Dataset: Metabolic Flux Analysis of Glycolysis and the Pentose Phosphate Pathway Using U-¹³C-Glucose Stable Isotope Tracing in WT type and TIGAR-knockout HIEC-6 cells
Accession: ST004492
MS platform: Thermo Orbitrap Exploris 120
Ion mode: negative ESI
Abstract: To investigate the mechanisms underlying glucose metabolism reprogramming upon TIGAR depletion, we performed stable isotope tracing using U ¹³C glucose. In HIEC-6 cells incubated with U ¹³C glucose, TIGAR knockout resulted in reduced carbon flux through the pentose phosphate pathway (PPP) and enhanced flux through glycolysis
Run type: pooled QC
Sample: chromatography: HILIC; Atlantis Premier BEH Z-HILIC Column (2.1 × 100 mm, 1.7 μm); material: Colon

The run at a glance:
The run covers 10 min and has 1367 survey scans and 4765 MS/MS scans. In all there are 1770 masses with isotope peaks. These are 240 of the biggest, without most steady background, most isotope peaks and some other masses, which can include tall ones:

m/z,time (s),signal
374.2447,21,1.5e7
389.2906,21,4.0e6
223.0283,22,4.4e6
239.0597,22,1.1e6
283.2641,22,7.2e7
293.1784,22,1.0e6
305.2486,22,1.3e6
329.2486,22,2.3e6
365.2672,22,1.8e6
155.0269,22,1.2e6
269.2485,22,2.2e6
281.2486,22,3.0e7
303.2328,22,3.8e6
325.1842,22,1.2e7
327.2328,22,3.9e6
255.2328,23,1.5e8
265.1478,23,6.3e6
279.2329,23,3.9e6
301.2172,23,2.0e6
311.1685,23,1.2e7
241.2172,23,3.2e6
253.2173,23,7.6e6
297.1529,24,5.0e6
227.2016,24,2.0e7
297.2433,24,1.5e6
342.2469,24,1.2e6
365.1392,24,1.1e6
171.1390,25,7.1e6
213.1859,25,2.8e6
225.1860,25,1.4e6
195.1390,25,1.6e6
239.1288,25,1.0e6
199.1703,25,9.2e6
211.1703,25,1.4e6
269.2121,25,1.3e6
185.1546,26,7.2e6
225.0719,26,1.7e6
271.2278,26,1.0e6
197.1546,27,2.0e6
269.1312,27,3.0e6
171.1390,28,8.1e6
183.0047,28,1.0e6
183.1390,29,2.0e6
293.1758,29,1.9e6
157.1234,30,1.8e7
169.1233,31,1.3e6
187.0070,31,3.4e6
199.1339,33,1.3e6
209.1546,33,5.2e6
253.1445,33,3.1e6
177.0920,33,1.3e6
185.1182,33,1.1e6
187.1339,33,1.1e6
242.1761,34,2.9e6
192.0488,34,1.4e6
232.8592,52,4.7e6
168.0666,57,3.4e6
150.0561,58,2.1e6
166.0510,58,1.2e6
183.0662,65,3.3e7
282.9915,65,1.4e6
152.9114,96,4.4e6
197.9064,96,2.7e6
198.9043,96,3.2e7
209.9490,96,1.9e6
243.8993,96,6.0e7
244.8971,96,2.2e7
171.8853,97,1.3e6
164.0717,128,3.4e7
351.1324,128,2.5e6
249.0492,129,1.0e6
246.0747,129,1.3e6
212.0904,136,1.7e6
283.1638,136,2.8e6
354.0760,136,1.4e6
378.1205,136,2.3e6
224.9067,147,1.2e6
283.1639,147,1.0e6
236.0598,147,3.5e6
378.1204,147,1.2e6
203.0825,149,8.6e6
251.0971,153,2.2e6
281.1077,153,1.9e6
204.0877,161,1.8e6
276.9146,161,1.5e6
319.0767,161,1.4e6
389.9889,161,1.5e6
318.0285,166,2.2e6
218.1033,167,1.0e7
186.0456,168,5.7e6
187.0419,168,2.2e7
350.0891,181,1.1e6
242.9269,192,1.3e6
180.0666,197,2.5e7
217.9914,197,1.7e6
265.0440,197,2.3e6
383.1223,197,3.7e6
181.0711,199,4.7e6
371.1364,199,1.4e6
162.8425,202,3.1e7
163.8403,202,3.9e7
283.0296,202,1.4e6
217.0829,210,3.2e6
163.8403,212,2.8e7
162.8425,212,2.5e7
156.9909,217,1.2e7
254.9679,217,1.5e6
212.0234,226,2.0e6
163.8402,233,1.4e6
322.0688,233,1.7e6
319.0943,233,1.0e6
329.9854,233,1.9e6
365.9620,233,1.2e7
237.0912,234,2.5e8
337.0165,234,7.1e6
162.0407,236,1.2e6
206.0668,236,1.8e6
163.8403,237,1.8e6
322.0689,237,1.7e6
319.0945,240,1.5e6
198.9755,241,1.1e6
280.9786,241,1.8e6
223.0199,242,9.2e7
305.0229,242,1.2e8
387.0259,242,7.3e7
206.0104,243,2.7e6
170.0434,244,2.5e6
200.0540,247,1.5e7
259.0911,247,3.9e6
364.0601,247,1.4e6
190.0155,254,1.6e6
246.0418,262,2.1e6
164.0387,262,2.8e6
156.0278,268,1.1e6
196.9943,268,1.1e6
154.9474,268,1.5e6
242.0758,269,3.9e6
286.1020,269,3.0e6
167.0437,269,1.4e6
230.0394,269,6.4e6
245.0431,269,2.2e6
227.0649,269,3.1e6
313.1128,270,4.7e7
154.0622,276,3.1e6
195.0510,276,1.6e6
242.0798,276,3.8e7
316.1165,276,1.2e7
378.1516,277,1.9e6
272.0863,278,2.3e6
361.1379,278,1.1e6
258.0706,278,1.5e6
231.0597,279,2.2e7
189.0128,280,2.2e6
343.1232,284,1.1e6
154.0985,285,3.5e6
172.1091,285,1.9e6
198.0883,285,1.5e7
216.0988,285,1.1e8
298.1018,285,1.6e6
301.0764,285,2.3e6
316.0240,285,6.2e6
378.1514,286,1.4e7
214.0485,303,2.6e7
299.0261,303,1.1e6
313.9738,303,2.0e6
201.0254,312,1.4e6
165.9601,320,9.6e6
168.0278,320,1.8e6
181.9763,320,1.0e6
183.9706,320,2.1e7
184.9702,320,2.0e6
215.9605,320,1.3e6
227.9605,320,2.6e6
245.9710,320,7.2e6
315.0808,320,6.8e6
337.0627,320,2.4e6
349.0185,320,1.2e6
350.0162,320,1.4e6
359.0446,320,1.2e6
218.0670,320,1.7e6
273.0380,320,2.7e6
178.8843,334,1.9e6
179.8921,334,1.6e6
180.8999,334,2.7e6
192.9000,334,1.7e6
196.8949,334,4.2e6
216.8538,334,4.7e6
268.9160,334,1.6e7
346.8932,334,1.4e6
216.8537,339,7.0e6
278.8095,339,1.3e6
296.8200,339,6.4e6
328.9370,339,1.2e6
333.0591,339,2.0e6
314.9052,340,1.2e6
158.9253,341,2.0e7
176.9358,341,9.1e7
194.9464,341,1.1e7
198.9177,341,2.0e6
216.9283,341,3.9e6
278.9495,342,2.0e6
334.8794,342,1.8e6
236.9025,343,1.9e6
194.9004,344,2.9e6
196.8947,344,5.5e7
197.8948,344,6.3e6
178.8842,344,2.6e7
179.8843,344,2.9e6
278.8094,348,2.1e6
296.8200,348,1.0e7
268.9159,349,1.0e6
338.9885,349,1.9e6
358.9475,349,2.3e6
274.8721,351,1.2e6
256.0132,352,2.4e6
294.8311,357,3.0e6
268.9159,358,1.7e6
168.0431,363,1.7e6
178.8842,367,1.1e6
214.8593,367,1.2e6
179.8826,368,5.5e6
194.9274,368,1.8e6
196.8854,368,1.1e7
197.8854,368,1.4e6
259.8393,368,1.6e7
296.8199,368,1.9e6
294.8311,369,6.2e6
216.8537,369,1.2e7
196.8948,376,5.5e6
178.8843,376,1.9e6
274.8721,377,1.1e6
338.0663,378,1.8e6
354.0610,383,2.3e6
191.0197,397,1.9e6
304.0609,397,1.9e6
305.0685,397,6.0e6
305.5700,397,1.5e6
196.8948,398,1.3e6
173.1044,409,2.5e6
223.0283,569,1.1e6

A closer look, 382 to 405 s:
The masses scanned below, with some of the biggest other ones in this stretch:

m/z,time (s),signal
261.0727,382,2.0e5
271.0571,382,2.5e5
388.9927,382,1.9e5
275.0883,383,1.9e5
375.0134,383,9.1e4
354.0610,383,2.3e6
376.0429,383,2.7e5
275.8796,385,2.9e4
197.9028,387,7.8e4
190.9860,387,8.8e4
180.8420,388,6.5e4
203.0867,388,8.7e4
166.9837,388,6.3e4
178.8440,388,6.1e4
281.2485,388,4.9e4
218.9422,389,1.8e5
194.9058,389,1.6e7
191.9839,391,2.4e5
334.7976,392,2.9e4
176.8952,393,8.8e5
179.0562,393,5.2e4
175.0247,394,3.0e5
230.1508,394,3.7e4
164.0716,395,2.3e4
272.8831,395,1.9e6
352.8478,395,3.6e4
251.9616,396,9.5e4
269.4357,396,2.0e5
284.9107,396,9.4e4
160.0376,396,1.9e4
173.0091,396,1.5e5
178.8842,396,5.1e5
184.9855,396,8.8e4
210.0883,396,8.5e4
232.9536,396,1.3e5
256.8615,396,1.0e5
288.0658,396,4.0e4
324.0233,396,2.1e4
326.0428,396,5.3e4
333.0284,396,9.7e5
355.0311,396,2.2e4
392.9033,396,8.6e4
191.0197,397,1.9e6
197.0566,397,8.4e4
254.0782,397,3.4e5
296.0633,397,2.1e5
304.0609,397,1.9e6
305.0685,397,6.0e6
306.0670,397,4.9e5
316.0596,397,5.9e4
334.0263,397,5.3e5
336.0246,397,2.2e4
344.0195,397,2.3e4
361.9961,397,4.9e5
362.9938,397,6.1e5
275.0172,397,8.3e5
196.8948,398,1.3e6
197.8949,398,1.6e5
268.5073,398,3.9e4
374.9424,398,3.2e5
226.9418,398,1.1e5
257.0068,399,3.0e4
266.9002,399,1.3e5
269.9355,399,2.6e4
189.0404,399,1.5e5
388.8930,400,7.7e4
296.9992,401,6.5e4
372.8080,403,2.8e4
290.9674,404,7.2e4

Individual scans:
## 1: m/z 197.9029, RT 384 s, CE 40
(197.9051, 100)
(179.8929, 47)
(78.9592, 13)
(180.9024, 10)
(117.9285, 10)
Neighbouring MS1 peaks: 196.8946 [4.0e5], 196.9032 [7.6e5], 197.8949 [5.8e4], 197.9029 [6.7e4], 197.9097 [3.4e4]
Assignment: Reads as inorganic or metal-containing ion. The spectrum may be mixed.

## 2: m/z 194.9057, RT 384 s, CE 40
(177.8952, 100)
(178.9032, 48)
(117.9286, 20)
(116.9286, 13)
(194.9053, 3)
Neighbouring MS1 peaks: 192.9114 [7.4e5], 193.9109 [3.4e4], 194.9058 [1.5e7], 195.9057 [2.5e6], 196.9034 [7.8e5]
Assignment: Reads as inorganic or metal-containing ion.

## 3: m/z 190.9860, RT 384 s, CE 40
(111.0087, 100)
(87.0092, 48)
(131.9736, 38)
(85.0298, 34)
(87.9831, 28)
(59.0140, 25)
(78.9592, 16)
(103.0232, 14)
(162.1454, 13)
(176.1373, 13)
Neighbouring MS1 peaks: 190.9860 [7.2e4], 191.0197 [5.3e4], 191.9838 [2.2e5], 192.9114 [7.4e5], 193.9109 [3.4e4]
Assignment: Formula candidates: C5H4ClN2O4- 0.14.

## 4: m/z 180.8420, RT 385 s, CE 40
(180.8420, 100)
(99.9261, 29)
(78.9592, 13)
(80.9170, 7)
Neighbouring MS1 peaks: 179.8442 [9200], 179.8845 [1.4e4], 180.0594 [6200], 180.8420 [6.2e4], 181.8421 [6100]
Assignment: Reads as inorganic or metal-containing ion.

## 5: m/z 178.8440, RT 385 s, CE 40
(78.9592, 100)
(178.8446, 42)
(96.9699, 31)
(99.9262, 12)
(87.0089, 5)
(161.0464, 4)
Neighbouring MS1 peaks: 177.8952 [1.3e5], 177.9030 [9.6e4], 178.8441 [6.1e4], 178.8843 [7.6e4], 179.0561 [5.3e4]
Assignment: Reads as inorganic or metal-containing ion. The spectrum may be mixed.

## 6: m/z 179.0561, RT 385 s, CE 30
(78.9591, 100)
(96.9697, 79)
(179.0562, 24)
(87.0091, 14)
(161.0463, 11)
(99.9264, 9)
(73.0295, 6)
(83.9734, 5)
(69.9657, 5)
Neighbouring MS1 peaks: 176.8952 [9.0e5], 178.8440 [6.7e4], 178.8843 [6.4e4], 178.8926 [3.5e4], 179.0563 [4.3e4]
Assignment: Ion formula probably C6H11O6-. Much of the strong signal is not assigned to this ion. The spectrum may be mixed.

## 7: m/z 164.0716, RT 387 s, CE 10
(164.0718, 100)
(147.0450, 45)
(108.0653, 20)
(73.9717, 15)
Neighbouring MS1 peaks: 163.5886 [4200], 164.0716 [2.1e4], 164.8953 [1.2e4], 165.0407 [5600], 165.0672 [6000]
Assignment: Ion C9H10NO2-, likely [M-H]- of C9H11NO2; structure open.
Ranked candidates for C9H11NO2 [M-H]-:
4-(2-aminocyclopropyl)benzene-1,3-diol, NC1CC1c1ccc(O)cc1O (6%)
Phenylalanine, NC(Cc1ccccc1)C(=O)O (4%)
none of these (90%)
Peak formulas, by exact mass:
m/z 147.0450 C9H7O2- (loss of NH3)
m/z 164.0718 C9H10NO2- precursor

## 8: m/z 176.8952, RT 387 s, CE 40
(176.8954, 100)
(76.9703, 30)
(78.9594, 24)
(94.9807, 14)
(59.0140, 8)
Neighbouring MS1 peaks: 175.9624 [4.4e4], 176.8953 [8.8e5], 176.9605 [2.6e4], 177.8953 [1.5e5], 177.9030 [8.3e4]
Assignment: Reads as inorganic or metal-containing ion.

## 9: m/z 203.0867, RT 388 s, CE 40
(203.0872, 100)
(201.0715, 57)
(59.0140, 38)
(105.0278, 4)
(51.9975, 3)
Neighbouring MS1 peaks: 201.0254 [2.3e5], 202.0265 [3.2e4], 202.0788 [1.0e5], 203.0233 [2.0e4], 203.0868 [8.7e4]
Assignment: Ion formula probably C16H11-.

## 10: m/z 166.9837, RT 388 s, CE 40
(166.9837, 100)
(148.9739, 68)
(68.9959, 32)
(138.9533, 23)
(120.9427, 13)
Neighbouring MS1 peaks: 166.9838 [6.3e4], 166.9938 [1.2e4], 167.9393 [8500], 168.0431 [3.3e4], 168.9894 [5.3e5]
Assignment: Reads as inorganic or metal-containing ion.

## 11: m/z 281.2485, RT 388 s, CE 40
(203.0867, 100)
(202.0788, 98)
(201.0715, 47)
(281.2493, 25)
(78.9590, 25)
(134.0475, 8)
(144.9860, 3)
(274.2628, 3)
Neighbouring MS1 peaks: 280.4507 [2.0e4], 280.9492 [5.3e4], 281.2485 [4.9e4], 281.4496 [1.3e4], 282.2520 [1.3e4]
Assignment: The ion is C18H33O2-. Much of the strong signal is not assigned to this ion. The spectrum may be mixed.

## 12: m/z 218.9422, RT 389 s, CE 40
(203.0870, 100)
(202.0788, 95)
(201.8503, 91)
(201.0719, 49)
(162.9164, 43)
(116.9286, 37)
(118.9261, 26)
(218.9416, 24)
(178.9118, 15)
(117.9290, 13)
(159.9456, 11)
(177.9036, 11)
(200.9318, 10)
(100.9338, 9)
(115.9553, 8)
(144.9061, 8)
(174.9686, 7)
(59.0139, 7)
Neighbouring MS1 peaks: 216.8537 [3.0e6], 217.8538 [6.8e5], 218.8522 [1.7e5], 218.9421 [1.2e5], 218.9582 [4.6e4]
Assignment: No confident match or formula. The spectrum may be mixed.

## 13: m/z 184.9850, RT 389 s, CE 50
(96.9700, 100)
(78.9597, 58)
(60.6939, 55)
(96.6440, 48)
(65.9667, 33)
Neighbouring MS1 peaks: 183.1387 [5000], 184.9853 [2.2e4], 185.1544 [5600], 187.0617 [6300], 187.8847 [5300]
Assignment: Ion C3H6O7P-, likely [M-H]- of C3H7O7P; structure open. A better scan would help confirm this.
Ranked candidates for C3H7O7P [M-H]-:
3-phosphoglyceric acid, O=C(O)C(O)COP(=O)(O)O (38%)
2-phosphoglyceric acid, O=C(O)C(CO)OP(=O)(O)O (18%)
phosphono 2,3-dihydroxypropanoate, O=C(OP(=O)(O)O)C(O)CO (5%)
none of these (39%)
Peak formulas, by exact mass:
m/z 78.9597 O3P- (loss of C3H6O4)
m/z 96.9700 H2O4P- (loss of C3H4O3)

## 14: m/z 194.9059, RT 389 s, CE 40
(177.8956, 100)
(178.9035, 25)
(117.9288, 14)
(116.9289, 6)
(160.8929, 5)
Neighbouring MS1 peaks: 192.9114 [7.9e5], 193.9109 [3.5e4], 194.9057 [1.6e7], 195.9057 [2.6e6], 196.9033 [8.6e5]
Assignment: Reads as inorganic or metal-containing ion.

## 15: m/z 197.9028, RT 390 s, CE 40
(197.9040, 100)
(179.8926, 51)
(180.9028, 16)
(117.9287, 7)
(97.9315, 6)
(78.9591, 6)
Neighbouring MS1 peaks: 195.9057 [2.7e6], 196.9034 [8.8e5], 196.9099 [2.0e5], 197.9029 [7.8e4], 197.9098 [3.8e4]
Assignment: Reads as inorganic or metal-containing ion.

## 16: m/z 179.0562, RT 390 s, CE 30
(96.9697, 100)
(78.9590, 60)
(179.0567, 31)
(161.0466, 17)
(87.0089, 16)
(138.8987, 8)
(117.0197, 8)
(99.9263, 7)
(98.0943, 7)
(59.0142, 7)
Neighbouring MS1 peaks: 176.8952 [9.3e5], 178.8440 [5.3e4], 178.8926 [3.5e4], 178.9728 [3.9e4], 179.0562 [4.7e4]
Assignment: Ion formula probably C6H11O6-. The spectrum may be mixed.

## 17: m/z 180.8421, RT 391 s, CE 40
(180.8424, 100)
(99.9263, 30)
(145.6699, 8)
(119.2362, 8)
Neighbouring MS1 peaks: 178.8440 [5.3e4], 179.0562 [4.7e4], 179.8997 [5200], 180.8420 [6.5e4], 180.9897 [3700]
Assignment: Reads as inorganic or metal-containing ion. A better scan would help confirm this.

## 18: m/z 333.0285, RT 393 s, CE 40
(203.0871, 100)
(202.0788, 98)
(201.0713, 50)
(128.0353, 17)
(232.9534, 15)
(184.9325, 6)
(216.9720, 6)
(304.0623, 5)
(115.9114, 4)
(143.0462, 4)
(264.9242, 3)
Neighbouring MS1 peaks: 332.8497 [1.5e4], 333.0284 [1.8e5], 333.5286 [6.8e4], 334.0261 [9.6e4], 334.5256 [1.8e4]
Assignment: Reads as multiply charged ion. Another ion of the same compound would help confirm this.

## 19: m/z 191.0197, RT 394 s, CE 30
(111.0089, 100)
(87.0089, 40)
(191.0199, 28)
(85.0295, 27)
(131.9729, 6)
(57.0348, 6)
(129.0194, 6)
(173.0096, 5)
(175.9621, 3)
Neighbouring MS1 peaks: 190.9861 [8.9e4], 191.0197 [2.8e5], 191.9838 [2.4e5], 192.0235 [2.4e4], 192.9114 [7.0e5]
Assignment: Neutral formula C6H8O7 ([M-H]-); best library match Citric acid, SMILES O=C(O)CC(O)(CC(=O)O)C(=O)O. Compound class: Organic acids and derivatives > Carboxylic acids and derivatives.
Peak formulas, by exact mass:
m/z 57.0348 C3H5O- (loss of C3H2O6)
m/z 85.0295 C4H5O2- (loss of C2H2O5)
m/z 87.0089 C3H3O3- (loss of C3H4O4)
m/z 111.0089 C5H3O3- (loss of CH4O4)
m/z 129.0194 C5H5O4- (loss of CH2O3)
m/z 173.0096 C6H5O6- (loss of H2O)
m/z 191.0199 C6H7O7- precursor

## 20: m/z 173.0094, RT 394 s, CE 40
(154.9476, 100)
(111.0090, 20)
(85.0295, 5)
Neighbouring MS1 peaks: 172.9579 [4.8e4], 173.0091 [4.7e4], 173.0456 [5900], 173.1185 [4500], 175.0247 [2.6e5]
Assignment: Appears at about the same time as scan 19, and together they fit one molecule, C6H8O7, as [M-H]- there and [M-H-H2O]- here. The ion is then C6H5O6-.

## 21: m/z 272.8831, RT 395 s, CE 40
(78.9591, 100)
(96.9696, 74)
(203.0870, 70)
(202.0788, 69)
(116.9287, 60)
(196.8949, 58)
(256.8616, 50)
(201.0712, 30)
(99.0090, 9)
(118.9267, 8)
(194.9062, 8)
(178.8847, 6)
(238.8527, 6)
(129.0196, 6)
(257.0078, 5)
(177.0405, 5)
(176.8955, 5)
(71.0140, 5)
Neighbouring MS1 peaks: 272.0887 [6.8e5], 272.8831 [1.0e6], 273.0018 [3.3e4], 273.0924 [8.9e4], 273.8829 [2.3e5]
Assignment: Not annotated.

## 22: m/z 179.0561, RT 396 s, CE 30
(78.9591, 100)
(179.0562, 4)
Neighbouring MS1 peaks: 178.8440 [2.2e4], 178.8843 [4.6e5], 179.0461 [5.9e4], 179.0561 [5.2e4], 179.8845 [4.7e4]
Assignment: Ion formula probably C6H11O6-. Much of the strong signal is not assigned to this ion. The spectrum may be mixed.

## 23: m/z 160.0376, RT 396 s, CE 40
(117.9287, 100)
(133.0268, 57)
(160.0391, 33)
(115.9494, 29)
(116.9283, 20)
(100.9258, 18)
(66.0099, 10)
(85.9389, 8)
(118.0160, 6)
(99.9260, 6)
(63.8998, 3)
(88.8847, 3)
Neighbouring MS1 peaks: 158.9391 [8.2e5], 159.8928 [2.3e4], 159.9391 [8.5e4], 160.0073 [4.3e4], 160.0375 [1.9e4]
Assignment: Ion formula probably C5H2N7-. Much of the strong signal is not assigned to this ion. The spectrum may be mixed.

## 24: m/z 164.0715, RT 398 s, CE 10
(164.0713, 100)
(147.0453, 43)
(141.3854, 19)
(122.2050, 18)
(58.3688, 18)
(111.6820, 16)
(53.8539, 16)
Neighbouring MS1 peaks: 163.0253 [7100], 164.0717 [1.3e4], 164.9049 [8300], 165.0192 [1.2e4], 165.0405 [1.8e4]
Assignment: The ion is C9H10NO2-. A better scan would help confirm this.

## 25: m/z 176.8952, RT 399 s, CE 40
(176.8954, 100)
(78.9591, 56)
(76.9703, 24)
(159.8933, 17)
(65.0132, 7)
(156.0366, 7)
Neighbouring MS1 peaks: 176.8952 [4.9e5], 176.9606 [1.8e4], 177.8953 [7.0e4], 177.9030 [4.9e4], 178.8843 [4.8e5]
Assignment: Reads as inorganic or metal-containing ion.

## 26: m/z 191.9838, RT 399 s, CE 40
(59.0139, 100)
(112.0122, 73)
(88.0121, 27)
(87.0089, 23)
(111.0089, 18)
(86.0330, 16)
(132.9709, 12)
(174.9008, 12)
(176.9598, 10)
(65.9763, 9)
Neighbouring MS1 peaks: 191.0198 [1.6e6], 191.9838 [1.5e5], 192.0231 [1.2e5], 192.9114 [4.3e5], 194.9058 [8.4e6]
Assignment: No annotation.

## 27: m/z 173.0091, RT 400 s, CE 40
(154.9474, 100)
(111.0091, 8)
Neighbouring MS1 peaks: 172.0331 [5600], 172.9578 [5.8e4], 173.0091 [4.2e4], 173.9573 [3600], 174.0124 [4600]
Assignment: Comes out with scan 19, and together they fit one molecule, C6H8O7, as [M-H]- there and [M-H-H2O]- here. So this ion is probably C6H5O6-.

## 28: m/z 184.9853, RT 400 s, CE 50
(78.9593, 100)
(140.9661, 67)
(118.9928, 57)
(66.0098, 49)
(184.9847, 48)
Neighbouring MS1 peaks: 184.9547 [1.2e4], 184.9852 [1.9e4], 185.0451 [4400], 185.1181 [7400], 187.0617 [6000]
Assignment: Ion formula probably C3H6O7P-. Much of the strong signal is not assigned to this ion. The spectrum may be mixed.

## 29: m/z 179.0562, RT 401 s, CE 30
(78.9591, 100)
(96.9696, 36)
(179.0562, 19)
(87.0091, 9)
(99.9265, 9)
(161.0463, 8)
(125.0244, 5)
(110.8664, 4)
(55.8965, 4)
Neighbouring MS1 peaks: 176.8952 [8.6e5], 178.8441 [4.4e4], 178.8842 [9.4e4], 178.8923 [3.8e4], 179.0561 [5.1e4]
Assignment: Ion formula probably C6H11O6-. Much of the strong signal is not assigned to this ion. The spectrum may be mixed.

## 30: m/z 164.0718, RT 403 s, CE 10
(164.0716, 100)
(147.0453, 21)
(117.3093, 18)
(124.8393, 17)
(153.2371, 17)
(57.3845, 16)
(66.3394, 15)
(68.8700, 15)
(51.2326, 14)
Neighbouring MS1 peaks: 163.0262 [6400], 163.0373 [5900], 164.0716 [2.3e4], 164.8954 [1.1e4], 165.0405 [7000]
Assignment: The ion is C9H10NO2-. A better scan would help confirm this.

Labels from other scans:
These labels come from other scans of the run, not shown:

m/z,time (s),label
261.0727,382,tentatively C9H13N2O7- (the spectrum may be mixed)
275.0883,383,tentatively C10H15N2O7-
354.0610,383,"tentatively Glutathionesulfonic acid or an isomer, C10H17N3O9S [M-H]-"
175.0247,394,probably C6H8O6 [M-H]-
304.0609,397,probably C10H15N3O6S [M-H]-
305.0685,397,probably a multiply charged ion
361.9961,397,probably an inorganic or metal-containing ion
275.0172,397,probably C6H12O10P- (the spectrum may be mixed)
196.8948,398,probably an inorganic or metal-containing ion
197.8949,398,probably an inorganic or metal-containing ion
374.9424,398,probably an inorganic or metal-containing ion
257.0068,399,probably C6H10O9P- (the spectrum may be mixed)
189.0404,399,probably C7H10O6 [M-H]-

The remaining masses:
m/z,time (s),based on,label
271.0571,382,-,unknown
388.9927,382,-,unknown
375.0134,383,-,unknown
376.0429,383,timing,probably [M+Na-2H]- of the molecule that gives 354.0610 (tentatively Glutathionesulfonic acid or an isomer)
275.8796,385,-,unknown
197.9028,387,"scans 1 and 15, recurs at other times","probably an inorganic or metal-containing ion (perhaps background, or a peak's tail)"
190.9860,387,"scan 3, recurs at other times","unknown (perhaps background, or a peak's tail)"
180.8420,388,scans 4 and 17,probably an inorganic or metal-containing ion
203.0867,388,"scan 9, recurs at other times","tentatively C16H11- (perhaps background, or a peak's tail)"
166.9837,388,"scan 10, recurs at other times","probably an inorganic or metal-containing ion (perhaps background, or a peak's tail)"
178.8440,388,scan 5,probably an inorganic or metal-containing ion
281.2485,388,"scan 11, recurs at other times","probably C18H33O2- (the spectrum may be mixed) (perhaps background, or a peak's tail)"
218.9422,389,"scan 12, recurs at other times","unknown (perhaps background, or a peak's tail)"
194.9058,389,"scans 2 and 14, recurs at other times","probably an inorganic or metal-containing ion (perhaps background, or a peak's tail)"
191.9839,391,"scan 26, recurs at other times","unknown (perhaps background, or a peak's tail)"
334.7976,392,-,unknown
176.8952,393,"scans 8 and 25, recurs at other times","probably an inorganic or metal-containing ion (perhaps background, or a peak's tail)"
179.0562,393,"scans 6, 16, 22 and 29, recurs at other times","tentatively C6H11O6- (the spectrum may be mixed) (perhaps background, or a peak's tail)"
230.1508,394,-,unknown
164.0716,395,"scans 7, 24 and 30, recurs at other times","probably C9H11NO2 [M-H]- (perhaps background, or a peak's tail)"
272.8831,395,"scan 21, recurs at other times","unknown (perhaps background, or a peak's tail)"
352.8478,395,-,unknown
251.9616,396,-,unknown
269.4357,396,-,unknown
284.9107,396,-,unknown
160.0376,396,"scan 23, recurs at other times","tentatively C5H2N7- (the spectrum may be mixed) (perhaps background, or a peak's tail)"
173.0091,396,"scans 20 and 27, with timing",probably [M-H-H2O]- of the molecule that gives 191.0197 (putatively Citric acid)
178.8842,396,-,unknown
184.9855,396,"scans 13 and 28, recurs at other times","probably C3H7O7P [M-H]- (perhaps background, or a peak's tail)"
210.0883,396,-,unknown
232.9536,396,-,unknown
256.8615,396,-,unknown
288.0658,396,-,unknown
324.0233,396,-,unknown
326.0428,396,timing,probably [M+Na-2H]- of the molecule that gives 304.0609 (C10H15N3O6S)
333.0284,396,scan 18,probably a multiply charged ion
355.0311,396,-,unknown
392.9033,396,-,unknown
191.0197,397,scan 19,"putatively Citric acid, C6H8O7 [M-H]-"
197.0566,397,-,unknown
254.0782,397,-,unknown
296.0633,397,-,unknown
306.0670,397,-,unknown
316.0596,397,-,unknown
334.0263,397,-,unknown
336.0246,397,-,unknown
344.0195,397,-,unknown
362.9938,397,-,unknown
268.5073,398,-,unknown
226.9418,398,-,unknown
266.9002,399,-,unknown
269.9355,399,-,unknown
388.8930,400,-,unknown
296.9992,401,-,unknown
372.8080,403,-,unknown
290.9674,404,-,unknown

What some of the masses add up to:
- At 383 s, 2 masses probably come from one molecule, tentatively Glutathionesulfonic acid or an isomer (C10H17N3O9S): 354.0610 [M-H]- and 376.0429 [M+Na-2H]-.
- At 397 s, 2 masses probably come from one molecule, putatively Citric acid (C6H8O7): 191.0197 [M-H]- and 173.0091 [M-H-H2O]-.
- At 397 s, 2 masses probably come from one molecule, C10H15N3O6S: 304.0609 [M-H]- and 326.0428 [M+Na-2H]-.